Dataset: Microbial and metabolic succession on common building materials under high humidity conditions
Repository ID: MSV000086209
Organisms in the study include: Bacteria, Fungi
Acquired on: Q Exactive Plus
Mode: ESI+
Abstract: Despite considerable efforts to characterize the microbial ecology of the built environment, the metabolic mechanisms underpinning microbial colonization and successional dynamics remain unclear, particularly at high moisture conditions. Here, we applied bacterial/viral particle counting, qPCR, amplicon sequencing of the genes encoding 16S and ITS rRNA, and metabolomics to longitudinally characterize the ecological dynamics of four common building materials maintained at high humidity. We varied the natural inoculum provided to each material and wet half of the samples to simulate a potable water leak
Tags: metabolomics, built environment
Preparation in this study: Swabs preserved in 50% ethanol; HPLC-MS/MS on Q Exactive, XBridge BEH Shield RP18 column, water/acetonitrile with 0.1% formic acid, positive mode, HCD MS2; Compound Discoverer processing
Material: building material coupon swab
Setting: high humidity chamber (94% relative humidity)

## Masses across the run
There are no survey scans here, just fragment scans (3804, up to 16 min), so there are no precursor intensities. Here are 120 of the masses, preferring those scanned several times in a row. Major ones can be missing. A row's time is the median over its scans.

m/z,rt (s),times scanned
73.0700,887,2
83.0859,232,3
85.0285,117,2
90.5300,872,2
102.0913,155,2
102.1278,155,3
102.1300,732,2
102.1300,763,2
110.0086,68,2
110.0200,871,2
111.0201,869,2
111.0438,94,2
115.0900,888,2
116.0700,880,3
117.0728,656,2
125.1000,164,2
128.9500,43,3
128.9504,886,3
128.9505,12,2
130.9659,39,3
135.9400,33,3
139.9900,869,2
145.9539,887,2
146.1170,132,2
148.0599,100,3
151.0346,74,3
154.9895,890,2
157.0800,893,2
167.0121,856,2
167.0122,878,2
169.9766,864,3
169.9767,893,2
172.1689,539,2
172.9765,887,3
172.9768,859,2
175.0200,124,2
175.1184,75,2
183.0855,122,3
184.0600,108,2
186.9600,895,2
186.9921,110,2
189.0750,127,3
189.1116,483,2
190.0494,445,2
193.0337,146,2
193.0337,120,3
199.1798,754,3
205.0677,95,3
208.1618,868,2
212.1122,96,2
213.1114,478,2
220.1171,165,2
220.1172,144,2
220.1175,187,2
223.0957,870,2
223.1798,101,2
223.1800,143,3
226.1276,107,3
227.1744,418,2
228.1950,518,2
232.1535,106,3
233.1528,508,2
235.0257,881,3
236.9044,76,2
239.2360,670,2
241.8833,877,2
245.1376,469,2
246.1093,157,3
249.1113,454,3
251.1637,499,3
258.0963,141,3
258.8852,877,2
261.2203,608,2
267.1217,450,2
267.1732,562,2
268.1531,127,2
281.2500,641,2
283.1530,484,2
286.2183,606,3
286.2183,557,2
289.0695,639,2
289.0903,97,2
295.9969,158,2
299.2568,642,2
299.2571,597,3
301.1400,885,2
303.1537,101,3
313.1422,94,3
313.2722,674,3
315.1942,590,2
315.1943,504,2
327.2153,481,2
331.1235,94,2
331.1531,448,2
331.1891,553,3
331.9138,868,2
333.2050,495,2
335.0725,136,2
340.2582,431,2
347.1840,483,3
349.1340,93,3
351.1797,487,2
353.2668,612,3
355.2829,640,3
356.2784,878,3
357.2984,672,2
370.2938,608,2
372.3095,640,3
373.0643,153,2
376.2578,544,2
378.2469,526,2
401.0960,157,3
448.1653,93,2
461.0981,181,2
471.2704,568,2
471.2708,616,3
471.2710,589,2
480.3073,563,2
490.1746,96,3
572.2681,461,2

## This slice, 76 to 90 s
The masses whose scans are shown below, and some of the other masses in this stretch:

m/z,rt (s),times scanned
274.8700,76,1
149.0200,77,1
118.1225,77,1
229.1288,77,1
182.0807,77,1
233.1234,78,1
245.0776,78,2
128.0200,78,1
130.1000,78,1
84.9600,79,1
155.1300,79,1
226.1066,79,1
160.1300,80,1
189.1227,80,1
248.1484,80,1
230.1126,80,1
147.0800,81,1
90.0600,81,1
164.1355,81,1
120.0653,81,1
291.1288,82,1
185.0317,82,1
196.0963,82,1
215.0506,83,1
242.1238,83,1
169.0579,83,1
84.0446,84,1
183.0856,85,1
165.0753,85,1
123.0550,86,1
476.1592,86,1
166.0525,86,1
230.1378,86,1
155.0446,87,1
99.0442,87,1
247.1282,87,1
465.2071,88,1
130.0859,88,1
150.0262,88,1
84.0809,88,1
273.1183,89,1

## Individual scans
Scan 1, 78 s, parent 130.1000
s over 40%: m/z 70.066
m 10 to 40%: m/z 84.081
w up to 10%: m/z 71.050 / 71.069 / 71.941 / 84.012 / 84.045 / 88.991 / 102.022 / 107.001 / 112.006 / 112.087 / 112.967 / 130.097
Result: Likely formula C5H11N3O ([M+H]+, ion C5H12N3O+).
Annotated peaks:
- m/z 70.066 C4H8N+
- m/z 84.045 C4H6NO+
- m/z 112.087 C5H10N3+
- m/z 130.097 precursor

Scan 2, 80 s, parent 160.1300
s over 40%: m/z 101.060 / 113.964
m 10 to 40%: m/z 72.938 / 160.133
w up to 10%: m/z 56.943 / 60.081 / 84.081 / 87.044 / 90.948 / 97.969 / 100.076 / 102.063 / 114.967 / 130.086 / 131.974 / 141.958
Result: Ion formula probably C8H18NO2+.

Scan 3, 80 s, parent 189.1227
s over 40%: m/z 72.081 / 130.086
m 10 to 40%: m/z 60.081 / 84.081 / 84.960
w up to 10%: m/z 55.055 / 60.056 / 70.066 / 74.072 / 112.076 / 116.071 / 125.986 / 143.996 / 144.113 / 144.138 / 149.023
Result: Likely formula C8H16N2O3 ([M+H]+, ion C8H17N2O3+).
Annotated peaks:
- m/z 55.055 C4H7+
- m/z 60.081 C3H10N+
- m/z 70.066 C4H8N+
- m/z 72.081 C4H10N+
- m/z 84.081 C5H10N+
- m/z 112.076 C6H10NO+
- m/z 116.071 C5H10NO2+
- m/z 130.086 C6H12NO2+

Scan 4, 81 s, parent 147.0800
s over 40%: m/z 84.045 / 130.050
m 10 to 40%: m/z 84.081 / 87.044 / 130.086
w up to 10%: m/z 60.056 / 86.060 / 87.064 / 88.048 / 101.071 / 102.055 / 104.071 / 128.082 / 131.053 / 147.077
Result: Fragments with one fitting formula: 84.081 C5H10N+. Commonly read as 84.081 (lysine or pipecolate immonium), though other structures fit.

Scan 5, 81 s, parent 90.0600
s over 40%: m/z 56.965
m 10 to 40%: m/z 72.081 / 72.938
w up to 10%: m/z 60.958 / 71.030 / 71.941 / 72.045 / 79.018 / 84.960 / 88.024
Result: Unknown.

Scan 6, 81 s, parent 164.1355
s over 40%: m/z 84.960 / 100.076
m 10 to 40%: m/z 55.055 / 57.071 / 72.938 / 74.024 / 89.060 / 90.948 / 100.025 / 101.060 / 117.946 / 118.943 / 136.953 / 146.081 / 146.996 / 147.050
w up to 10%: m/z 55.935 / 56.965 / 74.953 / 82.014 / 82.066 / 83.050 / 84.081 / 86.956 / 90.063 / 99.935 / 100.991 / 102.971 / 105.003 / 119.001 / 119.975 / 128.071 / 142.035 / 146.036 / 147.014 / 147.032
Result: Unknown.

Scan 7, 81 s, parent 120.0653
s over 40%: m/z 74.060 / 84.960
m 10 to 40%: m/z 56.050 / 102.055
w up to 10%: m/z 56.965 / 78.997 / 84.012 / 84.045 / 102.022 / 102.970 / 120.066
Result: [M+H]+ of C4H9NO3; best candidate, uncertain: threonine, CC(O)C(N)C(=O)O. Much of the strong signal is not assigned to this ion.

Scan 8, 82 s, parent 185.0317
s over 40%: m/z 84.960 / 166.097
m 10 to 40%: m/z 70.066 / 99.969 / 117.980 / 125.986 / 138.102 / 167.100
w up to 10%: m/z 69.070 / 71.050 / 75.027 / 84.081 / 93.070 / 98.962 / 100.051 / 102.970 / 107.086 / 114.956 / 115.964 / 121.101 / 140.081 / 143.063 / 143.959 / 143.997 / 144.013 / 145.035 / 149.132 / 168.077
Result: Ion formula probably C5H10KN2O3+. This ion alone may not settle the call. Much of the strong signal is not assigned to this ion.

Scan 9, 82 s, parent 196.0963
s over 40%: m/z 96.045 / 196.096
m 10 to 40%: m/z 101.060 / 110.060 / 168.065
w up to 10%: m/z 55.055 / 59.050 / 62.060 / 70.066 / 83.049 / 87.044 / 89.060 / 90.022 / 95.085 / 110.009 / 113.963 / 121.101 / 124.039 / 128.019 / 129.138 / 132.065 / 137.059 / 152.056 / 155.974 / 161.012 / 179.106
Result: Composition C10H14NO3+; not identified further.
Chance of each structure for C10H13NO3 [M+H]+:
- 5-(4-oxo-1-pyridinyl)pentanoic acid, O=C(O)CCCCn1ccc(=O)cc1, p=0.13
- O=C([O-])CCCC[n+]1cccc(O)c1 (in silico), p=0.03
- something else, p=0.84
Annotated peaks:
- m/z 55.055 C4H7+
- m/z 83.049 C5H7O+
- m/z 87.044 C4H7O2+
- m/z 89.060 C4H9O2+
- m/z 96.045 C5H6NO+
- m/z 101.060 C5H9O2+
- m/z 110.060 C6H8NO+
- m/z 168.065 C8H10NO3+
- m/z 196.096 precursor

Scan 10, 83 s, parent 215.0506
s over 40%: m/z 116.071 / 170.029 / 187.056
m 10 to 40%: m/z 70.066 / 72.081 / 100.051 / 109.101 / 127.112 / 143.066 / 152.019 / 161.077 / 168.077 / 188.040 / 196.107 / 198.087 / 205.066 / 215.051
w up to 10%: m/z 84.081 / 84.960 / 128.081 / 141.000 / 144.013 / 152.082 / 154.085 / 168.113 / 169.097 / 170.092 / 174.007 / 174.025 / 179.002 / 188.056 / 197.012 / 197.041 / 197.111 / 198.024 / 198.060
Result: Neutral losses: HCN to 188.040, CO to 187.056, CH3NO to 170.029. Fragments with one fitting formula: 72.081 C4H10N+, 70.066 C4H8N+. Commonly read as 70.066 (proline immonium), though other structures fit.

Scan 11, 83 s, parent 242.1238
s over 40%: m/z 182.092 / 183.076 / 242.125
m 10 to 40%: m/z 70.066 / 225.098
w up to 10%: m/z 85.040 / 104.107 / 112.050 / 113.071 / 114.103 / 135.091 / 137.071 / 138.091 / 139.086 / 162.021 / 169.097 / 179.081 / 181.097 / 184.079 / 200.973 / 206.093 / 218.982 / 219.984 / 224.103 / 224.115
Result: Likely formula C9H15N5O3 ([M+H]+, ion C9H16N5O3+). Likely class: Carboxylic acids and derivatives.
Annotated peaks:
- m/z 70.066 C4H8N+
- m/z 85.040 C3H5N2O+
- m/z 112.050 C4H6N3O+
- m/z 113.071 C5H9N2O+
- m/z 114.103 C5H12N3+
- m/z 139.086 C7H11N2O+
- m/z 169.097 C8H13N2O2+
- m/z 182.092 C8H12N3O2+
- m/z 183.076 C8H11N2O3+
- m/z 224.115 C9H14N5O2+
- m/z 225.098 C9H13N4O3+
- m/z 242.125 precursor

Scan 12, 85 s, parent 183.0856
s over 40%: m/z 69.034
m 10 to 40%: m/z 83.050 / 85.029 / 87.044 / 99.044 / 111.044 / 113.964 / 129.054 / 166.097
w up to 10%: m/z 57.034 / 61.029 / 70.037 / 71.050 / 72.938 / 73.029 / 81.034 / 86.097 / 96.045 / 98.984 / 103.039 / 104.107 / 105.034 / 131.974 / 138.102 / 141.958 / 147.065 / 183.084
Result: C6H14O6, [M+H]+: Mannitol or an isomer (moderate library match). OCC(O)C(O)C(O)C(O)CO.
Annotated peaks:
- m/z 57.034 C3H5O+
- m/z 61.029 C2H5O2+
- m/z 69.034 C4H5O+
- m/z 83.050 C5H7O+
- m/z 85.029 C4H5O2+
- m/z 87.044 C4H7O2+
- m/z 99.044 C5H7O2+
- m/z 103.039 C4H7O3+
- m/z 111.044 C6H7O2+
- m/z 129.054 C6H9O3+
- m/z 147.065 C6H11O4+

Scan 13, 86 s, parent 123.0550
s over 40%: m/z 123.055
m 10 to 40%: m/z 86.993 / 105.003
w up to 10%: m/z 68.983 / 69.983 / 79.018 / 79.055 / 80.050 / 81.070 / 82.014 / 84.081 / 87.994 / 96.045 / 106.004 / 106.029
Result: Composition C6H7N2O+; not identified further.

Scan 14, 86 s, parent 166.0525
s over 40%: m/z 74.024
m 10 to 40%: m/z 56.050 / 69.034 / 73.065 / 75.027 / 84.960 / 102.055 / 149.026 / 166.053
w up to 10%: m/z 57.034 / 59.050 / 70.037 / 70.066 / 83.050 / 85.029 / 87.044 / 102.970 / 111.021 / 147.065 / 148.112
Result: C5H11NO3S, [M+H]+: Methionine sulfoxide or an isomer (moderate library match). C(CC(N)C(=O)O)S(C)=O. Belongs to Organic acids and derivatives / Carboxylic acids and derivatives.
Annotated peaks:
- m/z 56.050 C3H6N+
- m/z 74.024 C2H4NO2+
- m/z 85.029 C4H5O2+
- m/z 102.055 C4H8NO2+
- m/z 149.026 C5H9O3S+
- m/z 166.053 precursor

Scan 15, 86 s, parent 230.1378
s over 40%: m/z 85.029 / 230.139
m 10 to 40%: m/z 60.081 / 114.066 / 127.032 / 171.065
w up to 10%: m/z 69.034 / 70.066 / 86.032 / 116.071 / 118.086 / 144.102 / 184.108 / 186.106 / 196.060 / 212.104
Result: [M+H]+ of CAR 4:1, C11H19NO4 (rule-based lipid annotation).
Annotated peaks:
- m/z 60.081 C3H10N+
- m/z 69.034 C4H5O+
- m/z 70.066 C4H8N+
- m/z 85.029 C4H5O2+
- m/z 116.071 C5H10NO2+
- m/z 118.086 C5H12NO2+
- m/z 171.065 C8H11O4+
- m/z 230.139 precursor

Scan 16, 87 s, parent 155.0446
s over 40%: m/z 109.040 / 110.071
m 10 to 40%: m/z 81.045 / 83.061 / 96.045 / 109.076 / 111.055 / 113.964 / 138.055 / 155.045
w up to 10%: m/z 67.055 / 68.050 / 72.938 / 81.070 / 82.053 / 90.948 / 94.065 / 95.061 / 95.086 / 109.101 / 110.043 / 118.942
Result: Ion formula probably C6H7N2O3+. This spectrum alone may not be enough to confirm it.
Chance of each structure for C6H6N2O3 [M+H]+:
- 3-(1H-imidazol-5-yl)-2-oxopropanoic acid, O=C(O)C(=O)Cc1cnc[nH]1, p=0.40
- something else, p=0.60
Annotated peaks:
- m/z 81.045 C4H5N2+
- m/z 83.061 C4H7N2+
- m/z 96.045 C5H6NO+
- m/z 109.040 C5H5N2O+
- m/z 111.055 C5H7N2O+
- m/z 155.045 precursor

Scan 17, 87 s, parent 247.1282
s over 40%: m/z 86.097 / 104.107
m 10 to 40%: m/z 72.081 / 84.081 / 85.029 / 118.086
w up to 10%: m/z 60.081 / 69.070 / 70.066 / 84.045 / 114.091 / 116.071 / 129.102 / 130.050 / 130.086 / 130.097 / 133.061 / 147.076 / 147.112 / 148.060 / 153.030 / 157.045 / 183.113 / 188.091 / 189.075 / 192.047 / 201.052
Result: Likely formula C10H18N2O5 ([M+H]+, ion C10H19N2O5+). Likely class: Carboxylic acids and derivatives.
Annotated peaks:
- m/z 69.070 C5H9+
- m/z 70.066 C4H8N+
- m/z 72.081 C4H10N+
- m/z 84.045 C4H6NO+
- m/z 84.081 C5H10N+
- m/z 85.029 C4H5O2+
- m/z 86.097 C5H12N+
- m/z 104.107 C5H14NO+
- m/z 116.071 C5H10NO2+
- m/z 118.086 C5H12NO2+
- m/z 129.102 C6H13N2O+
- m/z 130.050 C5H8NO3+
- m/z 130.086 C6H12NO2+
- m/z 148.060 C5H10NO4+
- m/z 183.113 C9H15N2O2+

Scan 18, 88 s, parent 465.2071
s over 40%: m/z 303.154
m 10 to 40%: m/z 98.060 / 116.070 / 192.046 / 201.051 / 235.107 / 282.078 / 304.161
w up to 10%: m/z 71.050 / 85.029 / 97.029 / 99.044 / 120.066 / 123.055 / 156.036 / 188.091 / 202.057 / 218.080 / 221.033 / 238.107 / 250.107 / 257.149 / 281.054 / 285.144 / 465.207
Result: [M+H]+ of C19H32N2O11; a weak lead is COC1=C(NC(CCC(N)=O)COC2OC(CO)C(O)C(O)C2O)CC(O)(CO)CC1=O or something close to it.
Chance of each structure for C19H32N2O11 [M+H]+:
- COC1=C(NC(CCC(N)=O)COC2OC(CO)C(O)C(O)C2O)CC(O)(CO)CC1=O, p=0.26
- COC1=C(NC(CCC(N)=O)COC2C(CO)OC(O)C(O)C2O)CC(O)(CO)CC1=O, p=0.13
- something else, p=0.61
Annotated peaks:
- m/z 85.029 C4H5O2+
- m/z 98.060 C5H8NO+
- m/z 99.044 C5H7O2+
- m/z 116.070 C5H10NO2+
- m/z 120.066 C4H10NO3+
- m/z 188.091 C8H14NO4+
- m/z 201.051 C7H9N2O5+
- m/z 218.080 C12H12NO3+
- m/z 235.107 C12H15N2O3+
- m/z 238.107 C12H16NO4+
- m/z 250.107 C13H16NO4+
- m/z 285.144 C13H21N2O5+
- m/z 303.154 C13H23N2O6+
- m/z 465.207 precursor

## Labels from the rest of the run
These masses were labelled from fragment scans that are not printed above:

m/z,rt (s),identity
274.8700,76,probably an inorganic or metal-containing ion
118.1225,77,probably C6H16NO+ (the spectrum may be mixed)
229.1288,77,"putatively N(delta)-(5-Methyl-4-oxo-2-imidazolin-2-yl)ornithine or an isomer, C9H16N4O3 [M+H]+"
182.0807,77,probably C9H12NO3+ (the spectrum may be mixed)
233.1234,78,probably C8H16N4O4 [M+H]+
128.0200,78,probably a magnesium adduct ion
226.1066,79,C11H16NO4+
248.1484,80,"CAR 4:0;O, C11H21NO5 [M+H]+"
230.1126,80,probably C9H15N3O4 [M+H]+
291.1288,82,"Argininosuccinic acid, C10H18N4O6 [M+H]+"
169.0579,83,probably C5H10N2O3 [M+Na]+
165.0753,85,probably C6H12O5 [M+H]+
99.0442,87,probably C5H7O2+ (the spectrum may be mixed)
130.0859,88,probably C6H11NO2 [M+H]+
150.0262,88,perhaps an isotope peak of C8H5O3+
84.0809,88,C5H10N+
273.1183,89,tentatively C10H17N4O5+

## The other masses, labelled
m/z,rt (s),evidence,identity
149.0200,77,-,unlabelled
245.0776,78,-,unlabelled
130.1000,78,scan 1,probably C5H11N3O [M+H]+
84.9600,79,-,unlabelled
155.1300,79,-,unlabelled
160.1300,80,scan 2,tentatively C8H18NO2+
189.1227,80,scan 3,probably C8H16N2O3 [M+H]+
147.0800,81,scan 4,unlabelled
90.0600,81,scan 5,unlabelled
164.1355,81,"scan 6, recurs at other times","unlabelled (perhaps background, or a peak's tail)"
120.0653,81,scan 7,"tentatively threonine, C4H9NO3 [M+H]+ (the spectrum may be mixed)"
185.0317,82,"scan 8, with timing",probably [M+K]+ of the molecule that gives 169.0579 (C5H10N2O3)
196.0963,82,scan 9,C10H14NO3+
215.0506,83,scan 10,unlabelled
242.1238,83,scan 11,probably C9H15N5O3 [M+H]+
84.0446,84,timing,probably [M+H-2H2O]+ of the molecule that gives 120.0653 (tentatively threonine)
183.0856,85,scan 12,"tentatively Mannitol or an isomer, C6H14O6 [M+H]+"
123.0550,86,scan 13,probably C6H7N2O+
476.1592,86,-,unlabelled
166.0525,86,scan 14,"tentatively Methionine sulfoxide or an isomer, C5H11NO3S [M+H]+"
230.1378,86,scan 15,"CAR 4:1, C11H19NO4 [M+H]+"
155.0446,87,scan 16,tentatively C6H7N2O3+
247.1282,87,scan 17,probably C10H18N2O5 [M+H]+
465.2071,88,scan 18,"tentatively COC1=C(NC(CCC(N)=O)COC2OC(CO)C(O)C(O)C2O)CC(O)(CO)CC1=O or an isomer, C19H32N2O11 [M+H]+"

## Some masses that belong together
- At 81 s, 2 masses probably come from one molecule, tentatively threonine (C4H9NO3): 120.0653 [M+H]+ and 84.0446 [M+H-2H2O]+.
- At 83 s, 2 masses probably come from one molecule, C5H10N2O3: 169.0579 [M+Na]+ and 185.0317 [M+K]+.